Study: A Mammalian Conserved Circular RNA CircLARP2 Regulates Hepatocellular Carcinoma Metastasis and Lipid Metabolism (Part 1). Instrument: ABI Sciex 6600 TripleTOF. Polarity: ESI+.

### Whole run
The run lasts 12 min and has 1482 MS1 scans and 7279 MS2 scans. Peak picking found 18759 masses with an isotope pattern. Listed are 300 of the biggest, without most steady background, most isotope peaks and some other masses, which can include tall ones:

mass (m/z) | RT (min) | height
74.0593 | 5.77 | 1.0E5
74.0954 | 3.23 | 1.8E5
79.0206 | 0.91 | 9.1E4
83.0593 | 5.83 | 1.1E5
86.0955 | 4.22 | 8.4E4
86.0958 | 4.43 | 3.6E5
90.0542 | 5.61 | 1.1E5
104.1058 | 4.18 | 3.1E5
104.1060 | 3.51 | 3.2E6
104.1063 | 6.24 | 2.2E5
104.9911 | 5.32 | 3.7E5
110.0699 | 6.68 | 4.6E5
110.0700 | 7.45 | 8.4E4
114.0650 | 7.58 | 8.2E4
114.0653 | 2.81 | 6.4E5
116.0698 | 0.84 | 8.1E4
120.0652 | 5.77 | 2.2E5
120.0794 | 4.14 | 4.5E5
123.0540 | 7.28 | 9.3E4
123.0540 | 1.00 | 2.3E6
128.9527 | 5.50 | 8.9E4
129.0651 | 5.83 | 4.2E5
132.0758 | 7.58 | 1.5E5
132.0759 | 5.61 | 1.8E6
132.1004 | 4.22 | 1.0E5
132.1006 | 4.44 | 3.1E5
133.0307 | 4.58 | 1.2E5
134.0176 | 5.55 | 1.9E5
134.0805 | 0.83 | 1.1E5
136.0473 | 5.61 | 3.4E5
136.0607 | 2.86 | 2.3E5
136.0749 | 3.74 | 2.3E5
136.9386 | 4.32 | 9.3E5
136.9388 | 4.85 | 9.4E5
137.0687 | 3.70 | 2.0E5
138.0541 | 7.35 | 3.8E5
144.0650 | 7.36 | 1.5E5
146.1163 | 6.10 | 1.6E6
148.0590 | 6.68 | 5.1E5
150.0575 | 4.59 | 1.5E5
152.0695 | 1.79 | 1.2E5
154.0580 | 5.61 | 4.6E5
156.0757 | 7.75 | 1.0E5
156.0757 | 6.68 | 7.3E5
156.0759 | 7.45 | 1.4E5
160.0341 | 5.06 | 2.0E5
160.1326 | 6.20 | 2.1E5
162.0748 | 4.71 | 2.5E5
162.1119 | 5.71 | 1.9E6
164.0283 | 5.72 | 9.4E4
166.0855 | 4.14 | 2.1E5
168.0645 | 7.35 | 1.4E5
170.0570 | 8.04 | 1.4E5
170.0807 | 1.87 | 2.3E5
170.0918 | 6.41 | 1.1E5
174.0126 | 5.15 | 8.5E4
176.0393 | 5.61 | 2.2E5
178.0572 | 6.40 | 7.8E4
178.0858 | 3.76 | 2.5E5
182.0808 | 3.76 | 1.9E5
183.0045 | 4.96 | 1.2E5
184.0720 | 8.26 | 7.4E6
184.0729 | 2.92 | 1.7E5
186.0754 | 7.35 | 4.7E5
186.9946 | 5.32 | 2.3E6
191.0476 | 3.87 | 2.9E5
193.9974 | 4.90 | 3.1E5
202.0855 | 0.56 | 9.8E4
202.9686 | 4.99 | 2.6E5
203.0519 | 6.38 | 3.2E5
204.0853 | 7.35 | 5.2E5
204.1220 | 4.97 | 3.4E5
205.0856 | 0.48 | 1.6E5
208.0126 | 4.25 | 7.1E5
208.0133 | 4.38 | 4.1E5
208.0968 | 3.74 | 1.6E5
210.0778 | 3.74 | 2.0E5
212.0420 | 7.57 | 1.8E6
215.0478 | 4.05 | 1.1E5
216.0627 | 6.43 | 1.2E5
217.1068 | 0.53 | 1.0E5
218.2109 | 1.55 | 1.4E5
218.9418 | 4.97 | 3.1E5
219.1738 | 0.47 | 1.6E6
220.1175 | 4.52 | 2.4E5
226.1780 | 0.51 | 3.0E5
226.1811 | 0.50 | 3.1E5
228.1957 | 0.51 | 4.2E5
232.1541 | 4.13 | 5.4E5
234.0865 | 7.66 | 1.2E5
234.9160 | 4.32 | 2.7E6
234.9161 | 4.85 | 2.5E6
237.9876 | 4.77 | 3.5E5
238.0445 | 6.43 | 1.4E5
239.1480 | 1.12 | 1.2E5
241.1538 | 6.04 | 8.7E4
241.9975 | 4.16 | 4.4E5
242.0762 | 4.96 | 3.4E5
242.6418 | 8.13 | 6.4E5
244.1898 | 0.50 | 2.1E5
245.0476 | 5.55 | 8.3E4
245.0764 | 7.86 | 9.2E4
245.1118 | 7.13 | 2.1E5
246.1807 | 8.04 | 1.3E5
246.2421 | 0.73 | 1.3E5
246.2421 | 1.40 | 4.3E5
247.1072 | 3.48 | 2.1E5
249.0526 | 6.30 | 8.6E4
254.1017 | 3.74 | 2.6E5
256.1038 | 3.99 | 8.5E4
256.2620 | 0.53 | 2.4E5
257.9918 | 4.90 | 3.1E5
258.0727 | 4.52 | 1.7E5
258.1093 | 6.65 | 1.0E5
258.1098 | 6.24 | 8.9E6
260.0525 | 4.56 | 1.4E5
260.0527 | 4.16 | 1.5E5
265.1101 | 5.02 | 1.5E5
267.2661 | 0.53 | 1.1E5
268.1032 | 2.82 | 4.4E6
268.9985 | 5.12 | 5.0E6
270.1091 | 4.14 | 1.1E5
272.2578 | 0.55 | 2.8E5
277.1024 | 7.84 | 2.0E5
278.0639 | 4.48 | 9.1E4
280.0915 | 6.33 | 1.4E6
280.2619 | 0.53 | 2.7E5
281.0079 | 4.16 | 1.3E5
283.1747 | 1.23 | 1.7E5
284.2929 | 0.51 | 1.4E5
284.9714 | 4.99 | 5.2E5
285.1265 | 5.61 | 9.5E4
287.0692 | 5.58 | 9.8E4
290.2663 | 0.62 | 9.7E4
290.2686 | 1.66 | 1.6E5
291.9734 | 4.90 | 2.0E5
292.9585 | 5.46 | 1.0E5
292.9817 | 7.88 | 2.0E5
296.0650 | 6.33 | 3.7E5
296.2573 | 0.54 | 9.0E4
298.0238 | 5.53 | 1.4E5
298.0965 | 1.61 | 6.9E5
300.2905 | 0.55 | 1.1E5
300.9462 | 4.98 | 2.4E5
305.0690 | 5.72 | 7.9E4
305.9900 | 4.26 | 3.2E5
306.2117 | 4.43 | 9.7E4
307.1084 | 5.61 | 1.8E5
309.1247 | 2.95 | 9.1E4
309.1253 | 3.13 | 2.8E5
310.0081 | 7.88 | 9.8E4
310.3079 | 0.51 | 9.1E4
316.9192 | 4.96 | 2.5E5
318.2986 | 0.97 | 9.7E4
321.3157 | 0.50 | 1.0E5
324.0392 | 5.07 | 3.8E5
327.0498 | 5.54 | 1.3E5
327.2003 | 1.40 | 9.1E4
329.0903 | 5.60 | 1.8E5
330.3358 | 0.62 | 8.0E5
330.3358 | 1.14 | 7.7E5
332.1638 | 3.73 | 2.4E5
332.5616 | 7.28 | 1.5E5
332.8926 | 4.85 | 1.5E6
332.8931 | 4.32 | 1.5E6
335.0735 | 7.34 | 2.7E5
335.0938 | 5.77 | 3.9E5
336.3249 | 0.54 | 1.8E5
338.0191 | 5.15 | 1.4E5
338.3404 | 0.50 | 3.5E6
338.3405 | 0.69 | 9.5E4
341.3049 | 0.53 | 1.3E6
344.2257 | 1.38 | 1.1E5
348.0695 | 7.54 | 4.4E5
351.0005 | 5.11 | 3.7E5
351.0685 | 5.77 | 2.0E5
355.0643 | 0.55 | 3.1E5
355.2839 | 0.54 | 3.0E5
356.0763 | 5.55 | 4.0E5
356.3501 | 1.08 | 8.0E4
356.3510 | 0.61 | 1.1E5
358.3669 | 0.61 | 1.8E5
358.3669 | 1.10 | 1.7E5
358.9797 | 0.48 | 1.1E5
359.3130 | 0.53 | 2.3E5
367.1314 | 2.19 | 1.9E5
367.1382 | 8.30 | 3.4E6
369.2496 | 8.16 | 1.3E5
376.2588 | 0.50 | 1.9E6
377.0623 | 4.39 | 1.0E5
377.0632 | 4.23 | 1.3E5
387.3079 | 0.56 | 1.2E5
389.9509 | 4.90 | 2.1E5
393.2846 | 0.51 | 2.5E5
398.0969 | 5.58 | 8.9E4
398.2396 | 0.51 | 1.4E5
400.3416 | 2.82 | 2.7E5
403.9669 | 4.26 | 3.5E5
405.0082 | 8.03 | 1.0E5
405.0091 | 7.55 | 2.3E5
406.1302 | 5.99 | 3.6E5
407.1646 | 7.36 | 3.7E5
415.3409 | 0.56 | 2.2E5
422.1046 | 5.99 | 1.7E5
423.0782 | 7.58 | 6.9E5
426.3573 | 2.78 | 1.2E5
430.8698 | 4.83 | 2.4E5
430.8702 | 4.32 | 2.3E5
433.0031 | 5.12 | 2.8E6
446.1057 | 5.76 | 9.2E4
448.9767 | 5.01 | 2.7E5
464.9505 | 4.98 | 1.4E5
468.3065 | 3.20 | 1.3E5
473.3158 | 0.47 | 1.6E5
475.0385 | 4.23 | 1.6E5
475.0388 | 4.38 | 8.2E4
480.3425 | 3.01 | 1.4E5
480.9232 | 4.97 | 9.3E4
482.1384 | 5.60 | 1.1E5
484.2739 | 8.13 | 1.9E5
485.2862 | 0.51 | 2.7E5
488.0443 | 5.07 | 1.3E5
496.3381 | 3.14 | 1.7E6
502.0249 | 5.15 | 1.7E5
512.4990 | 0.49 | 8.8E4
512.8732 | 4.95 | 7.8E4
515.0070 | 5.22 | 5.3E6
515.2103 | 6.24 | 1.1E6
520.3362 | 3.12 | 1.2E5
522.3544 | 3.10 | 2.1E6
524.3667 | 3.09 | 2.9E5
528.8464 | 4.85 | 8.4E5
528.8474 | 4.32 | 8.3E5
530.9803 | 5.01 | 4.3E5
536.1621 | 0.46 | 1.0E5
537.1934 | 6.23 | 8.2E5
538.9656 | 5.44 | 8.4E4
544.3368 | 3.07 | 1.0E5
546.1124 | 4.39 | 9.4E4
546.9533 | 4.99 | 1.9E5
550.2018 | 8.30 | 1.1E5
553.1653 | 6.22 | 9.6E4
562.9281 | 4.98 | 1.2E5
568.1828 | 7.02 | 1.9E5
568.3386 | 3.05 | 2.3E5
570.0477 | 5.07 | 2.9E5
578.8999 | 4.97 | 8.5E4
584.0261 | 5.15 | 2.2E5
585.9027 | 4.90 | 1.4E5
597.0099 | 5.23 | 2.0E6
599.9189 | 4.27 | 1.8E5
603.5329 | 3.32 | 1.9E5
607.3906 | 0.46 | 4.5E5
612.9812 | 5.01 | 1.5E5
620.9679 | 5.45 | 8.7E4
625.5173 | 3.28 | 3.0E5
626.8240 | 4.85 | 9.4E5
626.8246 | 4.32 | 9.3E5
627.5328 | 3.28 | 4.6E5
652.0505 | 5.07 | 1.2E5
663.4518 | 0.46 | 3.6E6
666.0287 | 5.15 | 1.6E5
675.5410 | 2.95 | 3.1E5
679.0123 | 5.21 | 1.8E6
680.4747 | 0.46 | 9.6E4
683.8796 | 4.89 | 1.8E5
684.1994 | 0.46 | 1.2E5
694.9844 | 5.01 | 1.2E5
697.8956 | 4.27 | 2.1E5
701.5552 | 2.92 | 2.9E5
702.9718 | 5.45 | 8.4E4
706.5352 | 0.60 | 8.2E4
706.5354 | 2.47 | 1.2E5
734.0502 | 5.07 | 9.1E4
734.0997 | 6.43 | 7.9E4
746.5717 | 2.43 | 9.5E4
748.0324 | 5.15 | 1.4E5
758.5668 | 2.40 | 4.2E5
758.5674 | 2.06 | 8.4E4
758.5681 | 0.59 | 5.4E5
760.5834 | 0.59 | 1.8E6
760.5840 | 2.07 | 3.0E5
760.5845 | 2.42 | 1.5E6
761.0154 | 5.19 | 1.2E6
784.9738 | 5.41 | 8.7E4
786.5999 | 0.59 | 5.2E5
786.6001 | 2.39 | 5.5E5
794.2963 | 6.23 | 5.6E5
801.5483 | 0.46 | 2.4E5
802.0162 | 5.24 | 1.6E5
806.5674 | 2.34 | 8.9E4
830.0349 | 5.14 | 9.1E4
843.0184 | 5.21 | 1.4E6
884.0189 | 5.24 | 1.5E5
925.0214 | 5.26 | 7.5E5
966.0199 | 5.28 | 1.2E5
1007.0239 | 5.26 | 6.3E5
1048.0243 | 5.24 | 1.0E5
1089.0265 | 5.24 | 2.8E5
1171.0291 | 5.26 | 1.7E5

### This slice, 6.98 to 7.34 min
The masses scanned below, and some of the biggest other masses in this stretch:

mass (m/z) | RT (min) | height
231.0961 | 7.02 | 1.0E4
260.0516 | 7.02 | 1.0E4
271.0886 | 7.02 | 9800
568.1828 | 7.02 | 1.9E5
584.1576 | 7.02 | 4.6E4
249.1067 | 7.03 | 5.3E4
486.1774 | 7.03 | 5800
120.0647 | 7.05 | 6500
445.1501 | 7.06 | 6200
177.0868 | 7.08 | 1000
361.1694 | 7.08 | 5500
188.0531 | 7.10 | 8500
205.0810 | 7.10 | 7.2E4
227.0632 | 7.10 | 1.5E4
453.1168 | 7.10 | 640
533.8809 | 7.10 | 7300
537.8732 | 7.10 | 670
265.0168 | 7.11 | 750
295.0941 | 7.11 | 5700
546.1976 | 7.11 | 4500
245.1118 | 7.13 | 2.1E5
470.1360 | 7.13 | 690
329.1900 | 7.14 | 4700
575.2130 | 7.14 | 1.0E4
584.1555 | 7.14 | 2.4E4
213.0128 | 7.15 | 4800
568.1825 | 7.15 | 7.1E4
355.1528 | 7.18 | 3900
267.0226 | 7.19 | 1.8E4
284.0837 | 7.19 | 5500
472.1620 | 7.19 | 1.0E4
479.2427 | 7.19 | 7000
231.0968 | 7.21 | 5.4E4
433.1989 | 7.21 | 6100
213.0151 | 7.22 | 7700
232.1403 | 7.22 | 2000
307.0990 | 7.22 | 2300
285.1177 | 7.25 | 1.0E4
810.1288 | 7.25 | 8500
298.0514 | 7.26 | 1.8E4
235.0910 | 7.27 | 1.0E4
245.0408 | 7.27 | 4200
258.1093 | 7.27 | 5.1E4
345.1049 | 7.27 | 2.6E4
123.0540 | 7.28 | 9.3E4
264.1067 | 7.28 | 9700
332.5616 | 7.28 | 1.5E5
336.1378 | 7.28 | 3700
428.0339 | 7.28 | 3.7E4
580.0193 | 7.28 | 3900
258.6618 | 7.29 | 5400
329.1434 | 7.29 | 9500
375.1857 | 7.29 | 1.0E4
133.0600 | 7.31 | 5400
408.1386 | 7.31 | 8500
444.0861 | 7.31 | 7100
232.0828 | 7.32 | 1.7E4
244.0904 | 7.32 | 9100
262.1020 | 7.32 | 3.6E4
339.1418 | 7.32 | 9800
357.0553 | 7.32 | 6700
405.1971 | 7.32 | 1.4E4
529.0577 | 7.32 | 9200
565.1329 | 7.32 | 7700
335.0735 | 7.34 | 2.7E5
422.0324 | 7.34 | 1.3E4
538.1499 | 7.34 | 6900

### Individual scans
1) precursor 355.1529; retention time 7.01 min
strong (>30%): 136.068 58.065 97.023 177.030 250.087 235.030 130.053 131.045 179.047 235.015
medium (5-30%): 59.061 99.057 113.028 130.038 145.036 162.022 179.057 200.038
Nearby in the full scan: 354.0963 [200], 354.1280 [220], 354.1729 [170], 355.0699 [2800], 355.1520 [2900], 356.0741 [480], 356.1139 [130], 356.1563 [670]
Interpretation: Ion formula C14H23N6O3S+; adduct and structure open. A better scan would help confirm this. The spectrum may be mixed.
Peaks:
200.038: C8H10NO3S+
179.057: C7H7N4O2+
177.030: C8H5N2O3+
162.022: C5H8NO3S+
131.045: C4H7N2O3+
59.061: C2H7N2+
58.065: C3H8N+

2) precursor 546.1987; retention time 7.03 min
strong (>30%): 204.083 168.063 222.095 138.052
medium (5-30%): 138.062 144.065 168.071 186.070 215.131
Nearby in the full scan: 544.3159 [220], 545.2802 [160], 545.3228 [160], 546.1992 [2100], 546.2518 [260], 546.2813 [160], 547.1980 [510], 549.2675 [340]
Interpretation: Ion formula C20H36NO16+; adduct and structure open. Class: Organooxygen compounds.
Peaks:
222.095: C8H16NO6+
144.065: C6H10NO3+

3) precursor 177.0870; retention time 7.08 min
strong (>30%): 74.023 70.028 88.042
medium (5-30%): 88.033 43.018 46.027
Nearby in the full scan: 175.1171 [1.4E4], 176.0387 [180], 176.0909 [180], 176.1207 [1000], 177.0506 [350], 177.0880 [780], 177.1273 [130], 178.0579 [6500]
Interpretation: Best ion formula, uncertain: C6H13N2O4+. Class: Carboxylic acids and derivatives. The spectrum may be mixed.
Peaks:
74.023: C2H4NO2+
70.028: C3H4NO+
43.018: C2H3O+

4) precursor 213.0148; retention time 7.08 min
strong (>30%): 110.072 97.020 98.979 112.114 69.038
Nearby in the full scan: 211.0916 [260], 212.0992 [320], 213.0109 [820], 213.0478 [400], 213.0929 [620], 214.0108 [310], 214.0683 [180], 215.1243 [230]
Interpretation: Ion formula C5H10O7P+; adduct and structure open. A better scan would help confirm this. Some main peaks are unassigned, so the spectrum may be mixed.

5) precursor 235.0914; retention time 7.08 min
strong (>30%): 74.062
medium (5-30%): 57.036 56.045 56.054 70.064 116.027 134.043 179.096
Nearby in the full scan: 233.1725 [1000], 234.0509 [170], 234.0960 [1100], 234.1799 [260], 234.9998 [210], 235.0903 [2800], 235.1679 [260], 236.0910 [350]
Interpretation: Ion formula C8H15N2O6+; adduct and structure open. A better scan would help confirm this. Some main peaks are unassigned, so the spectrum may be mixed.

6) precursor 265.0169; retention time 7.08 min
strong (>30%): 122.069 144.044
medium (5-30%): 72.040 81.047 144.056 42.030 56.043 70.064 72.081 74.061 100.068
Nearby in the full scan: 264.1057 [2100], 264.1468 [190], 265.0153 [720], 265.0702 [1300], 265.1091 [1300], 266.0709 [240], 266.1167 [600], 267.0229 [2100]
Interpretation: Unassigned. The spectrum may be mixed.

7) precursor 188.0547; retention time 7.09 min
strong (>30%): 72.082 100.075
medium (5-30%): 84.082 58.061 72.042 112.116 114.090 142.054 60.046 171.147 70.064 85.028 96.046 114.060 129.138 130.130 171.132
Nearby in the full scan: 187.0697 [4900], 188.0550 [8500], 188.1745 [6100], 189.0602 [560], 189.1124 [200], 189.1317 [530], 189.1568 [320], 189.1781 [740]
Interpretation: Ion formula C7H10NO5+; adduct and structure open.
Peaks:
100.075: C5H10NO+ (C2O4 lost)
96.046: C5H6NO+ (C2H4O4 lost)
85.028: C4H5O2+
72.082: C4H10N+

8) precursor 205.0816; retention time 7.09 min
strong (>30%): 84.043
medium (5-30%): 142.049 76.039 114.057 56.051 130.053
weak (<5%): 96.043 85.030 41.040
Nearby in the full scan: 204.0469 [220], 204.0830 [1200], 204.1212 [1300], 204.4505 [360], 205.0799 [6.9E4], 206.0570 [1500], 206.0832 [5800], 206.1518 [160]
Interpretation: Glutamylglycine, C7H12N2O5, [M+H]+, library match (level 2). SMILES NC(CCC(=O)NCC(=O)O)C(=O)O. Compound class: Carboxylic acids and derivatives.
Peaks:
142.049: C6H8NO3+ (CH5NO2 lost)
84.043: C4H6NO+
76.039: C2H6NO2+
41.040: C3H5+

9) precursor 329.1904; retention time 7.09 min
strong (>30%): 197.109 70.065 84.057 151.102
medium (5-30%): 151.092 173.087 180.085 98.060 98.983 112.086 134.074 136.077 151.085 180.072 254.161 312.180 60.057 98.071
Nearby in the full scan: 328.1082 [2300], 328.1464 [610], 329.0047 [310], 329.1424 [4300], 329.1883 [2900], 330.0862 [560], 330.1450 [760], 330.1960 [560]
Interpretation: Low-mass fragments fit 70.065 C4H8N+. Commonly read as 70.065 (proline immonium), though other structures fit. The spectrum may be mixed.

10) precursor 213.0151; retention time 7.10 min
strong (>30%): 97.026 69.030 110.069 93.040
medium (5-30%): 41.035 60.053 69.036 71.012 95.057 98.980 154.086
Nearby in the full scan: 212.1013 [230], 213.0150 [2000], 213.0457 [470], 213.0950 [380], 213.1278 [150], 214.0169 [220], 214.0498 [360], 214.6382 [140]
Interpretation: Ion formula C5H10O7P+; adduct and structure open. A better scan would help confirm this. Some main peaks are unassigned, so the spectrum may be mixed.

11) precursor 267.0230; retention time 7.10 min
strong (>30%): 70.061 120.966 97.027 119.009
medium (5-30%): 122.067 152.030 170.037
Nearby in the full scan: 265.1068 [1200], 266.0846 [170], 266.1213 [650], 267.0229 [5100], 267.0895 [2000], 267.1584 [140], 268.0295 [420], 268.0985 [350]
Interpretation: Best ion formula, uncertain: C6H13NaO8P+. Another ion of the same compound would help confirm this.

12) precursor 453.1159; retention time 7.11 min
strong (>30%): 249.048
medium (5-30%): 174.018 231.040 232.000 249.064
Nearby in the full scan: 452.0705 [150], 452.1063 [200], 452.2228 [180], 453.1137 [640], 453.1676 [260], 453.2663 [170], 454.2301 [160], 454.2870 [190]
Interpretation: Best ion formula, uncertain: C20H17N6O7+. Another ion of the same compound would help confirm this. The spectrum may be mixed.

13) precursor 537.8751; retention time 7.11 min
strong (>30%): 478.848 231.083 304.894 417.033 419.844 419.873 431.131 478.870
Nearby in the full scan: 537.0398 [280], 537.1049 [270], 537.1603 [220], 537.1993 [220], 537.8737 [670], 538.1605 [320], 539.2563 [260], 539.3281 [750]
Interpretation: Likely inorganic or metal-containing ion. The spectrum may be mixed.

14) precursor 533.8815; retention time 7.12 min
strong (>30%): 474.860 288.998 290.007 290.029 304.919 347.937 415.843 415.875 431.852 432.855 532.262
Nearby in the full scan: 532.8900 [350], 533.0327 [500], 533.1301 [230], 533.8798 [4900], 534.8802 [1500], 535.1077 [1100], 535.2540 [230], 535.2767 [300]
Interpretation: Likely inorganic or metal-containing ion.

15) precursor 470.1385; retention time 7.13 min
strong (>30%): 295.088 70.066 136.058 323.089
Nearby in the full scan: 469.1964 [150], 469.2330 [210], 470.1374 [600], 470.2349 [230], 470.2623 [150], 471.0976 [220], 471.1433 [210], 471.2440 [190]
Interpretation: [M+H]+ of C20H19N7O7; best candidate, uncertain: N=c1nc(O)c2nc(CN(C=O)c3ccc(C(=O)NC(CCC(=O)O)C(=O)O)cc3)cnc2[nH]1. The spectrum may be mixed.
Peaks:
70.066: C4H8N+
Possible structures for C20H19N7O7 [M+H]+ (probability):
N=c1nc(O)c2nc(CN(C=O)c3ccc(C(=O)NC(CCC(=O)O)C(=O)O)cc3)cnc2[nH]1, p=69%
not listed, p=31%

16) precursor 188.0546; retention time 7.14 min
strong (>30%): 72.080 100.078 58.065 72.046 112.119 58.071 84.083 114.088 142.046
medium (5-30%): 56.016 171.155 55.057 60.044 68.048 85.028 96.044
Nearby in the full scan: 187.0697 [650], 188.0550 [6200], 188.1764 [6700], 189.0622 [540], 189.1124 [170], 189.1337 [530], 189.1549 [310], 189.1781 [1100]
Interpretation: Ion formula C7H10NO5+; adduct and structure open. Some main peaks are unassigned, so the spectrum may be mixed. The spectrum may be mixed.

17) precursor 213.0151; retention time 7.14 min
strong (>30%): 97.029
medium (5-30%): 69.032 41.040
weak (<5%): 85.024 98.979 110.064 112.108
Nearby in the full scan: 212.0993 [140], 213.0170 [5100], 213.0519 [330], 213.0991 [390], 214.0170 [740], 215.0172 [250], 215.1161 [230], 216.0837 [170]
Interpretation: Ion formula C5H10O7P+; adduct and structure open.
Peaks:
97.029: C5H5O2+
69.032: C4H5O+
41.040: C3H5+

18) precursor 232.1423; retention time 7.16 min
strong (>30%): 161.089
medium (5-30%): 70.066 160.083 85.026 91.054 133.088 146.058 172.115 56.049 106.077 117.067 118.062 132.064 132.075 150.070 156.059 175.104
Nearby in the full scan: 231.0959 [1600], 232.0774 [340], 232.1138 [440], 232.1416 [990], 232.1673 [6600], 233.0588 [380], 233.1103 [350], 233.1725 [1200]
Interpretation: Low-mass fragments fit 70.066 C4H8N+, 56.049 C3H6N+. Commonly read as 70.066 (proline immonium), though other structures fit. The spectrum may be mixed.

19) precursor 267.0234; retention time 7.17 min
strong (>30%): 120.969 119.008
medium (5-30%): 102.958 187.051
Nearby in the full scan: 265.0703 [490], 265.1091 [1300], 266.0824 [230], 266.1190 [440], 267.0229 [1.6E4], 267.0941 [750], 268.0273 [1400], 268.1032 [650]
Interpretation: Ion formula C6H13NaO8P+; adduct and structure open. Another ion of the same compound would help confirm this.
Peaks:
120.969: C2H2O4P+
102.958: C2O3P+

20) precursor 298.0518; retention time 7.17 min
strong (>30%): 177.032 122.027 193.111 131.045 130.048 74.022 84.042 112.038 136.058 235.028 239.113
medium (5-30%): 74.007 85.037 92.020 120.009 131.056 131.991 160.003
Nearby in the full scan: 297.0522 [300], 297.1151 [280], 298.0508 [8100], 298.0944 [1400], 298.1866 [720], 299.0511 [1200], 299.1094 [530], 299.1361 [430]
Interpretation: Best ion formula, uncertain: C8H16N3O5S2+. Class: Carboxylic acids and derivatives.
Peaks:
177.032: C5H9N2O3S+
131.045: C4H7N2O3+
122.027: C3H8NO2S+
112.038: C5H6NO2+

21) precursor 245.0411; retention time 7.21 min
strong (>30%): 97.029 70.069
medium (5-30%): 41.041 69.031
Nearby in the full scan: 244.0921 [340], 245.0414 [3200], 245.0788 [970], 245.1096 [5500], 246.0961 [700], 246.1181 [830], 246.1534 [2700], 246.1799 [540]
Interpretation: Ion formula C6H14O8P+; adduct and structure open. Class: Organooxygen compounds.
Peaks:
97.029: C5H5O2+
Possible structures for C6H13O8P [M+H]+ (probability):
COC1OC(COP(=O)(O)O)C(O)C1O, p=46%
COC1C(COP(=O)(O)O)OC(O)C1O, p=6%
not listed, p=48%

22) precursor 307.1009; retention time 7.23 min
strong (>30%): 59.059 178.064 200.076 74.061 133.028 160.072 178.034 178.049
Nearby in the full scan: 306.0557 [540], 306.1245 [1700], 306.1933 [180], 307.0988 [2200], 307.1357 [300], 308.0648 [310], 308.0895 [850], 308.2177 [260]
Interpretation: C11H16N4NaO5+; most likely C11H16N4O5 as [M+Na]+. No structure assigned. Class: Carboxylic acids and derivatives. Another ion of the same compound would help confirm this.
Peaks:
133.028: C8H5O2+
74.061: C3H8NO+
59.059: C2H7N2+

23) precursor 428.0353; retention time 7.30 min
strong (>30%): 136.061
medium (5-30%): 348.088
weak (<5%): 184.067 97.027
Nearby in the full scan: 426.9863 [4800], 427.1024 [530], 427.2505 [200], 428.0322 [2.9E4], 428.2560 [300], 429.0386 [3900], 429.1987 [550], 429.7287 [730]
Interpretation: Likely Adenosine 3',5'-diphosphate, Nc1ncnc2c1ncn2C1OC(COP(=O)(O)O)C(OP(=O)(O)O)C1O or a close isomer (C10H15N5O10P2, [M+H]+).
Possible structures for C10H15N5O10P2 [M+H]+ (probability):
Adenosine 3',5'-diphosphate, Nc1ncnc2c1ncn2C1OC(COP(=O)(O)O)C(OP(=O)(O)O)C1O, p=14%
Adenosine 5'-diphosphate, Nc1ncnc2c1ncn2C1OC(COP(=O)(O)OP(=O)(O)O)C(O)C1O, p=10%
adenosine-2'-5'-diphosphate, Nc1ncnc2c1ncn2C1OC(COP(=O)(O)O)C(O)C1OP(=O)(O)O, p=6%
not listed, p=70%

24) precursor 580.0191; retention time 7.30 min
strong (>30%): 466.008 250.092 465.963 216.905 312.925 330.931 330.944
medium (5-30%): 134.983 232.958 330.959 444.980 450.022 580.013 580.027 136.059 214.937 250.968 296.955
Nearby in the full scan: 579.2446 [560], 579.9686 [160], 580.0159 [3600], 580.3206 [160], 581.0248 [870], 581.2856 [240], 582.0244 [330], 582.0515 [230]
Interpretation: Likely inorganic or metal-containing ion.

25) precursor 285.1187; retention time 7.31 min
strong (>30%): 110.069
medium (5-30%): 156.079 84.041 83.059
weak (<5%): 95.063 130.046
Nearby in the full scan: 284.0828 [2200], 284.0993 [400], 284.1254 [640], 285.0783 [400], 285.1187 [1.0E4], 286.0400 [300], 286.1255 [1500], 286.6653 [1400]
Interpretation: Best ion formula, uncertain: C11H17N4O5+. This spectrum alone may not be enough to confirm it.

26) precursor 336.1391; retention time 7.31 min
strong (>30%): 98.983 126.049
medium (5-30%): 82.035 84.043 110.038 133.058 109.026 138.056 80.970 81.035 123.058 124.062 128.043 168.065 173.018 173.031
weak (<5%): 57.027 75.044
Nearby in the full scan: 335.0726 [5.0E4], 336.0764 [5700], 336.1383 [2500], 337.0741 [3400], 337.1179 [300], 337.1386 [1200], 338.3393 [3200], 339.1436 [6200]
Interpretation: Best ion formula, uncertain: C12H22N3O8+. A better scan would help confirm this. Some main peaks are unassigned, so the spectrum may be mixed. The spectrum may be mixed.

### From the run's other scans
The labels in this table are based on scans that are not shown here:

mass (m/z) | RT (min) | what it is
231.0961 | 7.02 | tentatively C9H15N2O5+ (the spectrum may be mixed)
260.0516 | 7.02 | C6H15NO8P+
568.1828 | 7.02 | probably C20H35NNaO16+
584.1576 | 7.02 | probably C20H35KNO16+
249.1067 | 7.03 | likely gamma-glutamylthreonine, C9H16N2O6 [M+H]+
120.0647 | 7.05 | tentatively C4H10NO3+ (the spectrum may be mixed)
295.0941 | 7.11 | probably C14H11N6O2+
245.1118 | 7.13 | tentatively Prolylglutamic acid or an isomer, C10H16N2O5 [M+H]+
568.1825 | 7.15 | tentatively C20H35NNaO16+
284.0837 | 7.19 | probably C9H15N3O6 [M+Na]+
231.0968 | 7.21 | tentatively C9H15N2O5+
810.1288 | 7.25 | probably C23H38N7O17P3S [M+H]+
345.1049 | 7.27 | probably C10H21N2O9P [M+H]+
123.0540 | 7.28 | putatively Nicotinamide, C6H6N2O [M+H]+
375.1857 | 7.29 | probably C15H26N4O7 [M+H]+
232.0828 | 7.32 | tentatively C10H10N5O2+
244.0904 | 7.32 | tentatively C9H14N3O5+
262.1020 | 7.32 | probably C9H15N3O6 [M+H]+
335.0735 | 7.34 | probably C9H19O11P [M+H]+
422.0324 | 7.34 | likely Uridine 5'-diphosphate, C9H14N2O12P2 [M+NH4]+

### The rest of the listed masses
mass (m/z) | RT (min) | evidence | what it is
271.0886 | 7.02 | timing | probably [M+Na]+ of the molecule that gives 249.1067 (likely gamma-glutamylthreonine)
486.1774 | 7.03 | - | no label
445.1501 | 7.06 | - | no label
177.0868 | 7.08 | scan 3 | tentatively C6H13N2O4+ (the spectrum may be mixed)
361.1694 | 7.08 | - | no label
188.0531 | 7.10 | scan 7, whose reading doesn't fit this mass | no label
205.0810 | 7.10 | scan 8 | putatively Glutamylglycine, C7H12N2O5 [M+H]+
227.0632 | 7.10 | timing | probably [M+Na]+ of the molecule that gives 205.0810 (putatively Glutamylglycine)
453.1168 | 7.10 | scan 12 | tentatively C20H17N6O7+ (the spectrum may be mixed)
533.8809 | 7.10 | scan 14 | probably an inorganic or metal-containing ion
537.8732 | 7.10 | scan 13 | probably an inorganic or metal-containing ion
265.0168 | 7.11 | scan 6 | no label
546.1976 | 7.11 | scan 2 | C20H36NO16+
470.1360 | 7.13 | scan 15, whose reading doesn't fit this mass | no label
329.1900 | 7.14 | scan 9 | no label
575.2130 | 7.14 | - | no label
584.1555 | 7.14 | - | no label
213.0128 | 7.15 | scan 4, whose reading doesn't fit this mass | no label
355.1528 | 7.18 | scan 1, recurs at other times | probably C14H23N6O3S+ (the spectrum may be mixed) (perhaps background, or a peak's tail)
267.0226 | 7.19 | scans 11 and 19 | tentatively C6H13NaO8P+
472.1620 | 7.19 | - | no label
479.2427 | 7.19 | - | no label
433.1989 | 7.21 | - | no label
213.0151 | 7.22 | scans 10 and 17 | probably C5H10O7P+ (the spectrum may be mixed)
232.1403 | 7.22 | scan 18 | no label
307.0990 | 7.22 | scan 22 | probably C11H16N4O5 [M+Na]+
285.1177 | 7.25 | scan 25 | tentatively C11H17N4O5+
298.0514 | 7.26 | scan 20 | tentatively C8H16N3O5S2+
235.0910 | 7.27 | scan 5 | probably C8H15N2O6+ (the spectrum may be mixed)
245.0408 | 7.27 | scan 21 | C6H14O8P+
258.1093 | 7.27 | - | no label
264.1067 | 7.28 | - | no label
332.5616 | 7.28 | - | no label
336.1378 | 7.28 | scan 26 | tentatively C12H22N3O8+ (the spectrum may be mixed)
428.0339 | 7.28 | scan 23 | likely Adenosine 3',5'-diphosphate or an isomer, C10H15N5O10P2 [M+H]+
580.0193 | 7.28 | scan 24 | probably an inorganic or metal-containing ion
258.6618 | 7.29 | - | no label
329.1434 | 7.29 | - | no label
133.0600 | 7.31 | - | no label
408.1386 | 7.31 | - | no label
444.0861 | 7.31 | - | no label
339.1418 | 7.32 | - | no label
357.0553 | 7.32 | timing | probably [M+Na]+ of the molecule that gives 335.0735 (C9H19O11P)
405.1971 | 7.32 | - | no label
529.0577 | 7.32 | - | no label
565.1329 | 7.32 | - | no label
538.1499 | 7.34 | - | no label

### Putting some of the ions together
- At 7.03 min, 2 masses probably come from one molecule, likely gamma-glutamylthreonine (C9H16N2O6): 249.1067 [M+H]+ and 271.0886 [M+Na]+.
- At 7.10 min, 2 masses probably come from one molecule, putatively Glutamylglycine (C7H12N2O5): 205.0810 [M+H]+ and 227.0632 [M+Na]+.
- At 7.34 min, 2 masses probably come from one molecule, C9H19O11P: 335.0735 [M+H]+ and 357.0553 [M+Na]+.